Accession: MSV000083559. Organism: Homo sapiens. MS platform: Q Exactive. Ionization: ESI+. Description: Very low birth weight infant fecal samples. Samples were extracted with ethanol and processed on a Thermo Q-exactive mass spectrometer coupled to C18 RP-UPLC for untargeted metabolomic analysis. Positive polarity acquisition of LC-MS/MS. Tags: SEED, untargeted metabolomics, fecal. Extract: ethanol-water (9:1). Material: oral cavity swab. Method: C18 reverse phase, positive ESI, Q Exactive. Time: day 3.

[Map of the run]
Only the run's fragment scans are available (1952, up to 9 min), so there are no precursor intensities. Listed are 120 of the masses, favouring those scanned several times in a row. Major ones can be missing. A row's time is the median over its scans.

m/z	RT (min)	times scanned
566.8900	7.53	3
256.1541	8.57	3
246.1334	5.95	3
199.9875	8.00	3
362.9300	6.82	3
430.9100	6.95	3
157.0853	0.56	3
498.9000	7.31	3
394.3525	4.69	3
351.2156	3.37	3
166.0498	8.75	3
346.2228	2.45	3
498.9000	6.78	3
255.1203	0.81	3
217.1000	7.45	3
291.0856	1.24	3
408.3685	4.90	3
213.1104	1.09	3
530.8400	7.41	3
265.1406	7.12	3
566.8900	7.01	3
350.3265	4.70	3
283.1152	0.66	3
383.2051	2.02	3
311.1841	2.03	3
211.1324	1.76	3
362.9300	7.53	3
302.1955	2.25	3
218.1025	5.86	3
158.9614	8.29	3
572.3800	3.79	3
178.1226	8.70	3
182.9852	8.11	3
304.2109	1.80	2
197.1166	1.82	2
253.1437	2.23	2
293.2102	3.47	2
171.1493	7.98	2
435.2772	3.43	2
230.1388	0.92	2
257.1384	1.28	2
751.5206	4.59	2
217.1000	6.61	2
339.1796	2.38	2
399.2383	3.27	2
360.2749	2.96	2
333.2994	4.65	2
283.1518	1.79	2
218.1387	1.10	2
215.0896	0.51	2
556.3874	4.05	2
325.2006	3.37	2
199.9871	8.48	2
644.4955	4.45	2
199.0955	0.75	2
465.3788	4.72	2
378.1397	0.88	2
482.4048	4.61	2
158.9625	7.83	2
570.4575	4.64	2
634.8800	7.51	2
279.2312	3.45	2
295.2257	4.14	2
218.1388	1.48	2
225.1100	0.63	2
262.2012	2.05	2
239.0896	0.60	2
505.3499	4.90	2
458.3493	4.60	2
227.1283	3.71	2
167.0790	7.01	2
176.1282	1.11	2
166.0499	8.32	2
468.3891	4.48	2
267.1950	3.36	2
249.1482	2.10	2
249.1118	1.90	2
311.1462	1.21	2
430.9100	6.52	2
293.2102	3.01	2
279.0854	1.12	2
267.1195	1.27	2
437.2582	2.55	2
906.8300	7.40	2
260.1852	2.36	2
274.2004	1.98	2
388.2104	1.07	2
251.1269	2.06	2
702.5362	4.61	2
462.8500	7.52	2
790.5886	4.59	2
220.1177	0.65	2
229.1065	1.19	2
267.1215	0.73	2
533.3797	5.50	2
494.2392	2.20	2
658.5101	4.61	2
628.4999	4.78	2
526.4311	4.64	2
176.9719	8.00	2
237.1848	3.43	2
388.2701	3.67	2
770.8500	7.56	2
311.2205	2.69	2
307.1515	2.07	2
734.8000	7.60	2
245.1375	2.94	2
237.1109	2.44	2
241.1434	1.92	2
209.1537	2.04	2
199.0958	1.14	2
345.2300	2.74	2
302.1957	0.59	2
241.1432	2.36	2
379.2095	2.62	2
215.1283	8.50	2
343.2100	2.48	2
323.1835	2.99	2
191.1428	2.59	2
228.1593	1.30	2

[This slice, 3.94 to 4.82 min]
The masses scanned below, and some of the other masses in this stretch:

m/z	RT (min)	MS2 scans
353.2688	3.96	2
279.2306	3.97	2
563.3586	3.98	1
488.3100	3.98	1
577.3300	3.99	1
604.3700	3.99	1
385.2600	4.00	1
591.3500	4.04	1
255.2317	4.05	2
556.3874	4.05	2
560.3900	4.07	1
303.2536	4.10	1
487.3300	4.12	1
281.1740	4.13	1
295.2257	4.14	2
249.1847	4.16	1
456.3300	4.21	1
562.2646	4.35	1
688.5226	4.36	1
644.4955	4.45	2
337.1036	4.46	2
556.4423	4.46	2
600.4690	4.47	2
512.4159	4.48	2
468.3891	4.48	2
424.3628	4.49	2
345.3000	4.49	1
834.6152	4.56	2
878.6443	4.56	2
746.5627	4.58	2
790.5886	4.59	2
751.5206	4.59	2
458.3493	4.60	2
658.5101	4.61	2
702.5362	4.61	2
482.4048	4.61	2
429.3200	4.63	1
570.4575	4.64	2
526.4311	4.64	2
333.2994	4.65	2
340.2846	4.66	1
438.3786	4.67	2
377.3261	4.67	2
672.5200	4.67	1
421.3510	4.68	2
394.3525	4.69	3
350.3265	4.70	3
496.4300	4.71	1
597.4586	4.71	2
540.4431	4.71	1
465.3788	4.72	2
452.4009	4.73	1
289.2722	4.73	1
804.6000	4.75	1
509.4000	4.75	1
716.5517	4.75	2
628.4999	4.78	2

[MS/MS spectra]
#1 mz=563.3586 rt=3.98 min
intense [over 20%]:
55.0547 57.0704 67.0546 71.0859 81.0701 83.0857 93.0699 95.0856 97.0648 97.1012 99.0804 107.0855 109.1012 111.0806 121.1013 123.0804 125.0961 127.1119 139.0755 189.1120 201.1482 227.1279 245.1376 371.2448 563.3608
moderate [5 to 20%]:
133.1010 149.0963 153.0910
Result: Likely formula C30H52O8 ([M+Na]+, ion C30H52NaO8+). This scan alone may not settle the call. Confidence 0.72.
Assigned peaks:
  55.0547 C4H7+
  57.0704 C4H9+
  67.0546 C5H7+
  71.0859 C5H11+
  81.0701 C6H9+
  83.0857 C6H11+
  93.0699 C7H9+
  95.0856 C7H11+
  97.0648 C6H9O+
  97.1012 C7H13+
  99.0804 C6H11O+
  107.0855 C8H11+
  109.1012 C8H13+
  111.0806 C7H11O+
  127.1119 C8H15O+
  139.0755 C8H11O2+
  153.0910 C9H13O2+
  189.1120 C9H17O4+
  201.1482 C11H21O3+
  227.1279 C12H19O4+
  371.2448 C20H35O6+
  563.3608 C30H52NaO8+ (precursor)

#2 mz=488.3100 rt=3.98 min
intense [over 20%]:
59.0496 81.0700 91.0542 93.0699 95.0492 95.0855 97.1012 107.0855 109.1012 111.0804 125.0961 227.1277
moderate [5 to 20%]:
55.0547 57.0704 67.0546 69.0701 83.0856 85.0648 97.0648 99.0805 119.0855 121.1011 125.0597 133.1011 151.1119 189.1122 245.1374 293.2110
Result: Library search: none. Formula: undetermined. Low-mass fragments fit 119.0855 C9H11+, 109.1012 C8H13+, 107.0855 C8H11+, 97.1012 C7H13+, 95.0855 C7H11+, 93.0699 C7H9+, 91.0542 C7H7+, 83.0856 C6H11+, 81.0700 C6H9+, 69.0701 C5H9+, 67.0546 C5H7+, 59.0496 C3H7O+, 57.0704 C4H9+, 55.0547 C4H7+. Commonly read as 91.0542 (benzyl or tropylium), though other structures fit.

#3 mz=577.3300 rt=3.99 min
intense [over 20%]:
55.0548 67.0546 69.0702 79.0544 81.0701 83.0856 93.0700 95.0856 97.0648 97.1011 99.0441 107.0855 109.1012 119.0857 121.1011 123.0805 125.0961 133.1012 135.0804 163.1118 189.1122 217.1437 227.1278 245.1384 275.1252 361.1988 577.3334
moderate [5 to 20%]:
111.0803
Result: Best ion formula, uncertain: C30H50NaO9+. This scan alone may not settle the call. Confidence 0.74.
Assigned peaks:
  55.0548 C4H7+
  67.0546 C5H7+
  69.0702 C5H9+
  79.0544 C6H7+
  81.0701 C6H9+
  83.0856 C6H11+
  93.0700 C7H9+
  95.0856 C7H11+
  97.0648 C6H9O+
  97.1011 C7H13+
  99.0441 C5H7O2+
  107.0855 C8H11+
  109.1012 C8H13+
  111.0803 C7H11O+
  119.0857 C9H11+
  163.1118 C11H15O+
  189.1122 C9H17O4+
  217.1437 C11H21O4+
  227.1278 C12H19O4+
  245.1384 C12H21O5+
  275.1252 C14H20NaO4+
  577.3334 C30H50NaO9+ (precursor)

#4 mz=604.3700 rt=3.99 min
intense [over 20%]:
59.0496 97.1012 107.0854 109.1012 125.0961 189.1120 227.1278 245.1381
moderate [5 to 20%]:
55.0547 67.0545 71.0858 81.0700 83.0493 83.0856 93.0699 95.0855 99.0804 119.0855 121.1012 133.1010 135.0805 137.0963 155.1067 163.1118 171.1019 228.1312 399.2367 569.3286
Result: Best ion formula, uncertain: C30H54NO11+.
Assigned peaks:
  55.0547 C4H7+
  59.0496 C3H7O+
  67.0545 C5H7+
  71.0858 C5H11+
  81.0700 C6H9+
  83.0493 C5H7O+
  83.0856 C6H11+
  93.0699 C7H9+
  95.0855 C7H11+
  97.1012 C7H13+
  99.0804 C6H11O+
  107.0854 C8H11+
  109.1012 C8H13+
  119.0855 C9H11+
  137.0963 C9H13O+
  155.1067 C9H15O2+
  163.1118 C11H15O+
  171.1019 C9H15O3+
  189.1120 C9H17O4+
  227.1278 C12H19O4+
  245.1381 C12H21O5+
  399.2367 C21H35O7+
  569.3286 C30H49O10+

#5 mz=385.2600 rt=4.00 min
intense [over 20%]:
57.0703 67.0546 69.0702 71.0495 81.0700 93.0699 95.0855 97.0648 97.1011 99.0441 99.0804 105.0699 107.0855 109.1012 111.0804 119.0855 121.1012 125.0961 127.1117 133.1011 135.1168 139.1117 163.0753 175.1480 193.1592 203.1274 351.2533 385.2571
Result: Best ion formula, uncertain: C21H37O6+. Confidence 0.67.
Assigned peaks:
  57.0703 C4H9+
  67.0546 C5H7+
  69.0702 C5H9+
  71.0495 C4H7O+
  81.0700 C6H9+
  93.0699 C7H9+
  95.0855 C7H11+
  97.0648 C6H9O+
  97.1011 C7H13+
  99.0441 C5H7O2+
  99.0804 C6H11O+
  105.0699 C8H9+
  107.0855 C8H11+
  109.1012 C8H13+
  111.0804 C7H11O+
  119.0855 C9H11+
  127.1117 C8H15O+
  135.1168 C10H15+
  139.1117 C9H15O+
  163.0753 C10H11O2+
  175.1480 C13H19+
  193.1592 C13H21O+
  203.1274 C10H19O4+
  385.2571 C21H37O6+ (precursor)

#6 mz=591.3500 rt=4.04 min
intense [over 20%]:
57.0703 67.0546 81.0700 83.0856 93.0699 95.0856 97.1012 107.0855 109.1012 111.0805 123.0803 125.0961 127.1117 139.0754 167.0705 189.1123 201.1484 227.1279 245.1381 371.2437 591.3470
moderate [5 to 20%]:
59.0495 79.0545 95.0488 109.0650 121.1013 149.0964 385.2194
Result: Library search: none. Candidate ion formulas, none certain: C33H51O9+, score 0.15. Low-mass fragments fit 109.1012 C8H13+, 107.0855 C8H11+, 97.1012 C7H13+, 95.0856 C7H11+, 93.0699 C7H9+, 83.0856 C6H11+, 81.0700 C6H9+, 79.0545 C6H7+, 67.0546 C5H7+, 59.0495 C3H7O+, 57.0703 C4H9+.

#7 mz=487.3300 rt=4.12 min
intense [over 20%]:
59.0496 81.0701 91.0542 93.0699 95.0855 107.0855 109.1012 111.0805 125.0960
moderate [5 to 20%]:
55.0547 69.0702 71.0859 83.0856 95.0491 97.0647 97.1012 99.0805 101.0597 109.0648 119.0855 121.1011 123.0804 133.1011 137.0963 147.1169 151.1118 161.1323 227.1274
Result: Best ion formula, uncertain: C26H47O8+. This ion alone may not settle the call. Confidence 0.75.
Assigned peaks:
  55.0547 C4H7+
  59.0496 C3H7O+
  69.0702 C5H9+
  71.0859 C5H11+
  81.0701 C6H9+
  83.0856 C6H11+
  91.0542 C7H7+
  93.0699 C7H9+
  95.0491 C6H7O+
  95.0855 C7H11+
  97.0647 C6H9O+
  97.1012 C7H13+
  99.0805 C6H11O+
  101.0597 C5H9O2+
  107.0855 C8H11+
  109.0648 C7H9O+
  109.1012 C8H13+
  111.0805 C7H11O+
  119.0855 C9H11+
  137.0963 C9H13O+
  147.1169 C11H15+
  151.1118 C10H15O+
  161.1323 C12H17+
  227.1274 C12H19O4+

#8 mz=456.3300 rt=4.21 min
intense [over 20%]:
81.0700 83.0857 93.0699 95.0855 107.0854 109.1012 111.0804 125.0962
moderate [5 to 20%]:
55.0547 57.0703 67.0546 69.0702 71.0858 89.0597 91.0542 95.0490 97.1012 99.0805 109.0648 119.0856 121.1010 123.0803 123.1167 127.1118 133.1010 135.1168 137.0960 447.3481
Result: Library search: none. Candidate ion formulas, none certain: C25H46NO6+, score 0.44. Low-mass fragments fit 135.1168 C10H15+, 123.1167 C9H15+, 119.0856 C9H11+, 109.1012 C8H13+, 107.0854 C8H11+, 97.1012 C7H13+, 95.0855 C7H11+, 93.0699 C7H9+, 91.0542 C7H7+, 89.0597 C4H9O2+, 83.0857 C6H11+, 81.0700 C6H9+, 71.0858 C5H11+, 69.0702 C5H9+, 67.0546 C5H7+, 57.0703 C4H9+, 55.0547 C4H7+. Commonly read as 91.0542 (benzyl or tropylium), though other structures fit.

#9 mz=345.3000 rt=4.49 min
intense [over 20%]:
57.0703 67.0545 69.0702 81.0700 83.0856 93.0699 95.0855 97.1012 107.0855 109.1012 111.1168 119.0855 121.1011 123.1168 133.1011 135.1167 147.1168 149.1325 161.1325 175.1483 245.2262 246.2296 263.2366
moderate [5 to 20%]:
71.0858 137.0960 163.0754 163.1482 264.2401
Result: Likely formula C20H40O4 ([M+H]+, ion C20H41O4+). Confidence 0.99. Likely class: Fatty Acyls.
Assigned peaks:
  57.0703 C4H9+
  67.0545 C5H7+
  69.0702 C5H9+
  71.0858 C5H11+
  81.0700 C6H9+
  83.0856 C6H11+
  93.0699 C7H9+
  95.0855 C7H11+
  97.1012 C7H13+
  107.0855 C8H11+
  109.1012 C8H13+
  111.1168 C8H15+
  119.0855 C9H11+
  123.1168 C9H15+
  135.1167 C10H15+
  137.0960 C9H13O+
  147.1168 C11H15+
  149.1325 C11H17+
  161.1325 C12H17+
  163.1482 C12H19+
  175.1483 C13H19+
  245.2262 C18H29+
  263.2366 C18H31O+
Structure candidates for C20H40O4 [M+H]+, most likely first:
  ethyl 10,18-dihydroxyoctadecanoate, CCOC(=O)CCCCCCCCC(O)CCCCCCCCO: 9%
  ethyl 9,18-dihydroxyoctadecanoate, CCOC(=O)CCCCCCCC(O)CCCCCCCCCO: 7%
  not listed: 84%

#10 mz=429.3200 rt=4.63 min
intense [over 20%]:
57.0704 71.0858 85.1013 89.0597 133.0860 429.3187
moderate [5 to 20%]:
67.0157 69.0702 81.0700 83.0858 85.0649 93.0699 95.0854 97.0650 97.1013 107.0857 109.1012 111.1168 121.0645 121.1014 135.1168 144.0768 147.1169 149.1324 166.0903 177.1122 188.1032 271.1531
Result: Tentatively Laureth-5, CCCCCCCCCCCCOCCOCCOCCOCCOCCO or a related isomer (C22H46O6, [M+Na]+). Confidence 0.65. Likely class: Organooxygen compounds. This ion alone may not settle the call.
Assigned peaks:
  57.0704 C4H9+
  67.0157 C2H4NaO+
  69.0702 C5H9+
  71.0858 C5H11+
  81.0700 C6H9+
  83.0858 C6H11+
  85.0649 C5H9O+
  85.1013 C6H13+
  93.0699 C7H9+
  95.0854 C7H11+
  97.0650 C6H9O+
  97.1013 C7H13+
  107.0857 C8H11+
  109.1012 C8H13+
  111.1168 C8H15+
  121.0645 C8H9O+
  135.1168 C10H15+
  147.1169 C11H15+
  149.1324 C11H17+
  271.1531 C12H24NaO5+
  429.3187 C22H46NaO6+ (precursor)

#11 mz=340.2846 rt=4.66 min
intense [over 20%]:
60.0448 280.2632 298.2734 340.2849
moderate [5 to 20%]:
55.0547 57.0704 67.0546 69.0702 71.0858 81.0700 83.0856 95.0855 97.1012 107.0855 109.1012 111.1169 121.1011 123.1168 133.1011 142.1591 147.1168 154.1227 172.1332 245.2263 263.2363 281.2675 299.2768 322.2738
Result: Likely formula C20H37NO3 ([M+H]+, ion C20H38NO3+). Confidence 0.80. Likely class: Fatty Acyls.
Assigned peaks:
  55.0547 C4H7+
  57.0704 C4H9+
  60.0448 C2H6NO+
  67.0546 C5H7+
  69.0702 C5H9+
  71.0858 C5H11+
  81.0700 C6H9+
  83.0856 C6H11+
  95.0855 C7H11+
  97.1012 C7H13+
  107.0855 C8H11+
  109.1012 C8H13+
  111.1169 C8H15+
  123.1168 C9H15+
  142.1591 C9H20N+
  147.1168 C11H15+
  154.1227 C9H16NO+
  172.1332 C9H18NO2+
  245.2263 C18H29+
  263.2363 C18H31O+
  280.2632 C18H34NO+
  298.2734 C18H36NO2+
  322.2738 C20H36NO2+
  340.2849 C20H38NO3+ (precursor)

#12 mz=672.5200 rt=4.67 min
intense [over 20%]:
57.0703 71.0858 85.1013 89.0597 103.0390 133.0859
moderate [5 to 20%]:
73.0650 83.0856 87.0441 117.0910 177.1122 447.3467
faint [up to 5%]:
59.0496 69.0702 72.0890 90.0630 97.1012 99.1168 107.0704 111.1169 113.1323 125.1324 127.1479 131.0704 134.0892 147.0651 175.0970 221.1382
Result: Likely formula C34H70O11 ([M+NH4]+, ion C34H74NO11+). This scan alone may not settle the call. Confidence 0.75.
Assigned peaks:
  57.0703 C4H9+
  69.0702 C5H9+
  71.0858 C5H11+
  73.0650 C4H9O+
  83.0856 C6H11+
  85.1013 C6H13+
  87.0441 C4H7O2+
  89.0597 C4H9O2+
  99.1168 C7H15+
  103.0390 C4H7O3+
  117.0910 C6H13O2+
  131.0704 C6H11O3+
  177.1122 C8H17O4+
Structure candidates for C34H70O11 [M+NH4]+, most likely first:
  CCCCOC(C)COC(C)COC(C)COC(C)COC(C)COC(C)COC(C)COC(C)COC(C)COC(C)CO: 15%
  CCCCOCC(C)OCC(C)OCC(C)OCC(C)OCC(C)OCC(C)OCC(C)OCC(C)OCC(C)OCC(C)O (in silico): 13%
  not listed: 72%

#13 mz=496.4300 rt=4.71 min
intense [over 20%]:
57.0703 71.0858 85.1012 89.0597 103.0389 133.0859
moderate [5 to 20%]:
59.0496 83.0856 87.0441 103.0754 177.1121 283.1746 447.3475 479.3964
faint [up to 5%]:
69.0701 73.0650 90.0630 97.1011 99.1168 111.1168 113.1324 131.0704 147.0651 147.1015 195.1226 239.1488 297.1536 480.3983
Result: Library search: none. Formula: undetermined. Low-mass fragments fit 103.0389 C4H7O3+, 89.0597 C4H9O2+, 87.0441 C4H7O2+, 85.1012 C6H13+, 83.0856 C6H11+, 71.0858 C5H11+, 59.0496 C3H7O+, 57.0703 C4H9+. Commonly read as 89.0597 (polyethylene glycol unit), though other structures fit.

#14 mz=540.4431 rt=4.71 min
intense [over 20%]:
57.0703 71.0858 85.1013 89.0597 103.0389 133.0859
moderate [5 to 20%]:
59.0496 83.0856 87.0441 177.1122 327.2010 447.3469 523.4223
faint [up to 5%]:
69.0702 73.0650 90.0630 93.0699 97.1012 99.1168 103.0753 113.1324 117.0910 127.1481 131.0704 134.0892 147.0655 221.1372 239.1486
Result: Tentatively CCCCCCCCCCCCCCOCCOCCOCCOCCOCCOCCOCCO or a related isomer (C28H58O8, [M+NH4]+). This scan alone may not settle the call. Confidence 0.51.
Assigned peaks:
  57.0703 C4H9+
  59.0496 C3H7O+
  69.0702 C5H9+
  71.0858 C5H11+
  73.0650 C4H9O+
  83.0856 C6H11+
  85.1013 C6H13+
  87.0441 C4H7O2+
  99.1168 C7H15+
  103.0389 C4H7O3+
  103.0753 C5H11O2+
  117.0910 C6H13O2+
  327.2010 C14H31O8+
  523.4223 C28H59O8+
Structure candidates for C28H58O8 [M+NH4]+, most likely first:
  CCCCCCCCCCCCCCOCCOCCOCCOCCOCCOCCOCCO: 36%
  not listed: 64%

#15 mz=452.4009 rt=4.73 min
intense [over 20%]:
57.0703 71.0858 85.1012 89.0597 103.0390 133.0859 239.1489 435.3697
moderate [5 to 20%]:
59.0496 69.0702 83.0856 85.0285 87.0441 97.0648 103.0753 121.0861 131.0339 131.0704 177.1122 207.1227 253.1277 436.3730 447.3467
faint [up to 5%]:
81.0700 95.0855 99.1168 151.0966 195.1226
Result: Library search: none. Formula: undetermined. Low-mass fragments fit 103.0390 C4H7O3+, 89.0597 C4H9O2+, 87.0441 C4H7O2+, 85.1012 C6H13+, 85.0285 C4H5O2+, 83.0856 C6H11+, 71.0858 C5H11+, 69.0702 C5H9+, 59.0496 C3H7O+, 57.0703 C4H9+. Commonly read as 89.0597 (polyethylene glycol unit), though other structures fit.

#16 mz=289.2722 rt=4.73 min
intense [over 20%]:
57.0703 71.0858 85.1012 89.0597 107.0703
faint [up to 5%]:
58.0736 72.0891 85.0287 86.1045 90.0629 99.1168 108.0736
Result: Likely formula C17H36O3 ([M+H]+, ion C17H37O3+). Confidence 0.93. Likely class: Organooxygen compounds. This scan alone may not settle the call.
Assigned peaks:
  57.0703 C4H9+
  71.0858 C5H11+
  85.1012 C6H13+
  99.1168 C7H15+
  107.0703 C4H11O3+
Structure candidates for C17H36O3 [M+H]+, most likely first:
  2-(2-tridecoxyethoxy)ethanol, CCCCCCCCCCCCCOCCOCCO: 25%
  not listed: 75%

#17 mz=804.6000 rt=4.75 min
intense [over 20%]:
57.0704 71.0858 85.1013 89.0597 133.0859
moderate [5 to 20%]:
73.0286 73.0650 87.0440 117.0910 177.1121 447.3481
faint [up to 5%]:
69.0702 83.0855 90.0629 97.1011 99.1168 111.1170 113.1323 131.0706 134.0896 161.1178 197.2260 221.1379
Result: Tentatively CCCCCCCCCCCCCCOCCOCCOCCOCCOCCOCCOCCOCCOCCOCCOCCOCCOCCO or a related isomer (C40H82O14, [M+NH4]+). Confidence 0.52. Likely class: Organooxygen compounds.
Assigned peaks:
  57.0704 C4H9+
  71.0858 C5H11+
  73.0286 C3H5O2+
  73.0650 C4H9O+
  85.1013 C6H13+
  87.0440 C4H7O2+
  89.0597 C4H9O2+
  117.0910 C6H13O2+
  177.1121 C8H17O4+

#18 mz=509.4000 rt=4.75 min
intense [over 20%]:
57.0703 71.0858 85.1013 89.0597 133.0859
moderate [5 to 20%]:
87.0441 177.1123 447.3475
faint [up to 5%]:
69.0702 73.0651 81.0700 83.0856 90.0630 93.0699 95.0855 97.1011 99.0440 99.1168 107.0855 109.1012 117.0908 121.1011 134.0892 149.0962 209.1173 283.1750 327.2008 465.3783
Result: Best ion formula, uncertain: C27H57O8+. This ion alone may not settle the call. Confidence 0.64.
Assigned peaks:
  57.0703 C4H9+
  71.0858 C5H11+
  73.0651 C4H9O+
  81.0700 C6H9+
  85.1013 C6H13+
  87.0441 C4H7O2+
  99.0440 C5H7O2+
  283.1750 C12H27O7+

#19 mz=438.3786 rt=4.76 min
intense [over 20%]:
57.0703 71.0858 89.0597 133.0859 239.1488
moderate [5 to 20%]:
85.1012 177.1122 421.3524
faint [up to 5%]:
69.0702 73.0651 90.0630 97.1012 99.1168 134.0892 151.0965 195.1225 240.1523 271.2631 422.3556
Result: Likely formula C23H48O6 ([M+NH4]+, ion C23H52NO6+). Confidence 0.89. Likely class: Organooxygen compounds.
Assigned peaks:
  57.0703 C4H9+
  71.0858 C5H11+
  85.1012 C6H13+
  151.0965 C6H15O4+
  239.1488 C10H23O6+
  421.3524 C23H49O6+

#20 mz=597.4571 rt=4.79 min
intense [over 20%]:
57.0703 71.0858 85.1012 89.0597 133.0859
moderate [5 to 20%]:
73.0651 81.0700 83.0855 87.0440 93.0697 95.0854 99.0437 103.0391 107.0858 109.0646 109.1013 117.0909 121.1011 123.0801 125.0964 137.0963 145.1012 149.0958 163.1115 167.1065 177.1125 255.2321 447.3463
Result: Likely formula C31H64O10 ([M+H]+, ion C31H65O10+). Confidence 0.79. Likely class: Organooxygen compounds.
Assigned peaks:
  57.0703 C4H9+
  71.0858 C5H11+
  73.0651 C4H9O+
  81.0700 C6H9+
  83.0855 C6H11+
  85.1012 C6H13+
  87.0440 C4H7O2+
  89.0597 C4H9O2+
  93.0697 C7H9+
  95.0854 C7H11+
  99.0437 C5H7O2+
  103.0391 C4H7O3+
  107.0858 C8H11+
  109.0646 C7H9O+
  109.1013 C8H13+
  117.0909 C6H13O2+
  137.0963 C9H13O+
  145.1012 C11H13+
  163.1115 C11H15O+
  167.1065 C10H15O2+
  177.1125 C8H17O4+
  255.2321 C16H31O2+
Structure candidates for C31H64O10 [M+H]+, most likely first:
  CCCCCCCCCCCCCOCCOCCOCCOCCOCCOCCOCCOCCOCCO: 29%
  CC(C)CCCCCCCCCCOCCOCCOCCOCCOCCOCCOCCOCCOCCO: 5%
  not listed: 66%

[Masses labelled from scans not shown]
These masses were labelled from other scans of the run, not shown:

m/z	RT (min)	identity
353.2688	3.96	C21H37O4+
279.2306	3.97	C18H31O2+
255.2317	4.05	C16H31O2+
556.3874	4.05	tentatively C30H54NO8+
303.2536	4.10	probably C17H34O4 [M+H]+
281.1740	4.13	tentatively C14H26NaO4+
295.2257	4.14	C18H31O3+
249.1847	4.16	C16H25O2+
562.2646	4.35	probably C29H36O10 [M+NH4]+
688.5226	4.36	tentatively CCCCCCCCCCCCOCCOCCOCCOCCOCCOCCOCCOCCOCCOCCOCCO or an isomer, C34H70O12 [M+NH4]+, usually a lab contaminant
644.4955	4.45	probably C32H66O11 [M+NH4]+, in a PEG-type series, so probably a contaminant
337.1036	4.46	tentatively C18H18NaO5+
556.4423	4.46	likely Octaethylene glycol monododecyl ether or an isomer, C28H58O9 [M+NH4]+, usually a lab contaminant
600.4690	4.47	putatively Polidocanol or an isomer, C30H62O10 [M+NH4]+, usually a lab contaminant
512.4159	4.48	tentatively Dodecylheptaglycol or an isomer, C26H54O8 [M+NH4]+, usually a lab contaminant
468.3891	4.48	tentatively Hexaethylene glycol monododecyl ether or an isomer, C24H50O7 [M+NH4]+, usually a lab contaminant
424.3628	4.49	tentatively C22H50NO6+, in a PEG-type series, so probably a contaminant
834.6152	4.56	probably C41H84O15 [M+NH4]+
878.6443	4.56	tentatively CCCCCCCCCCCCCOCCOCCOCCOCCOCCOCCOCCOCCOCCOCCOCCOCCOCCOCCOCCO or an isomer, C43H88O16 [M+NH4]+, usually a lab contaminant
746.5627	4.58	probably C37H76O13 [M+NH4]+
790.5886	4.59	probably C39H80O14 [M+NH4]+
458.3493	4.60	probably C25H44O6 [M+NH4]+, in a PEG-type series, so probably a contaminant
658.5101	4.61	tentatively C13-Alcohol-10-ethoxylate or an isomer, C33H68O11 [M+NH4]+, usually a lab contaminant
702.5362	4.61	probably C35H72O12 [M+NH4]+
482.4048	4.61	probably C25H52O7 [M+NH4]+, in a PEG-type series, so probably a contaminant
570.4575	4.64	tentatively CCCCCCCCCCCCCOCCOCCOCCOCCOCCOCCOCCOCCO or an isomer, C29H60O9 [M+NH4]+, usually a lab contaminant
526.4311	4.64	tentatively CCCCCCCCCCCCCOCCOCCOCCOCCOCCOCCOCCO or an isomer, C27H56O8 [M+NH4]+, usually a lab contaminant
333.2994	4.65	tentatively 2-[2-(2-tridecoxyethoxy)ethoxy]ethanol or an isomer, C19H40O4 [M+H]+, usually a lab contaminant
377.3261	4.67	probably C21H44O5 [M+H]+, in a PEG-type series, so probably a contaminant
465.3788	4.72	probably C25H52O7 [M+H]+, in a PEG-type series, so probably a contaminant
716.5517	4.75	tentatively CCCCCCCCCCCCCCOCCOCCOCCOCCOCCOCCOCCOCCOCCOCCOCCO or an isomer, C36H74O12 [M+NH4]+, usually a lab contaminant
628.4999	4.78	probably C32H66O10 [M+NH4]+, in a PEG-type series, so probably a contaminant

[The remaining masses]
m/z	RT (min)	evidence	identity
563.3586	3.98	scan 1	probably C30H52O8 [M+Na]+
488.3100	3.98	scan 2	unassigned
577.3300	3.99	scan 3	tentatively C30H50NaO9+
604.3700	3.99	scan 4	tentatively C30H54NO11+
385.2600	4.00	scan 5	tentatively C21H37O6+
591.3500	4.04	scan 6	unassigned
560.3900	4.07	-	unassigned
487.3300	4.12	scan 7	tentatively C26H47O8+
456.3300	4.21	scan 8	unassigned
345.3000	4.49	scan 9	probably C20H40O4 [M+H]+
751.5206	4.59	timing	probably [M+Na]+ of the molecule that gives 746.5627 (C37H76O13)
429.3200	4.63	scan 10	tentatively Laureth-5 or an isomer, C22H46O6 [M+Na]+, usually a lab contaminant
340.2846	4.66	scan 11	probably C20H37NO3 [M+H]+
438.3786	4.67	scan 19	probably C23H48O6 [M+NH4]+, in a PEG-type series, so probably a contaminant
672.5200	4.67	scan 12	probably C34H70O11 [M+NH4]+
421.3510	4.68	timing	probably [M+H]+ of the molecule that gives 438.3786 (C23H48O6), in a PEG-type series, so probably a contaminant
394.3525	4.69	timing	probably [M+NH4]+ of the molecule that gives 377.3261 (C21H44O5), in a PEG-type series, so probably a contaminant
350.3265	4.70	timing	probably [M+NH4]+ of the molecule that gives 333.2994 (tentatively 2-[2-(2-tridecoxyethoxy)ethoxy]ethanol or an isomer), usually a lab contaminant
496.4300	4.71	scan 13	unassigned
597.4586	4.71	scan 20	probably C31H64O10 [M+H]+
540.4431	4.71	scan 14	tentatively CCCCCCCCCCCCCCOCCOCCOCCOCCOCCOCCOCCO or an isomer, C28H58O8 [M+NH4]+, usually a lab contaminant
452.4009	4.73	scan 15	unassigned
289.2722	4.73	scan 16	probably C17H36O3 [M+H]+, in a PEG-type series, so probably a contaminant
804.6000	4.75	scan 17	tentatively CCCCCCCCCCCCCCOCCOCCOCCOCCOCCOCCOCCOCCOCCOCCOCCOCCOCCO or an isomer, C40H82O14 [M+NH4]+, usually a lab contaminant
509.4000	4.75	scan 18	tentatively C27H57O8+

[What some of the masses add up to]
- At 4.58 min, 2 masses probably come from one molecule, C37H76O13: 746.5627 [M+NH4]+ and 751.5206 [M+Na]+.
- At 4.65 min, 2 masses probably come from one molecule, tentatively 2-[2-(2-tridecoxyethoxy)ethoxy]ethanol or an isomer (C19H40O4), usually a lab contaminant: 333.2994 [M+H]+ and 350.3265 [M+NH4]+.
- At 4.67 min, 2 masses probably come from one molecule, C23H48O6, in a PEG-type series, so probably a contaminant: 438.3786 [M+NH4]+ and 421.3510 [M+H]+.
- At 4.67 min, 2 masses probably come from one molecule, C21H44O5, in a PEG-type series, so probably a contaminant: 377.3261 [M+H]+ and 394.3525 [M+NH4]+.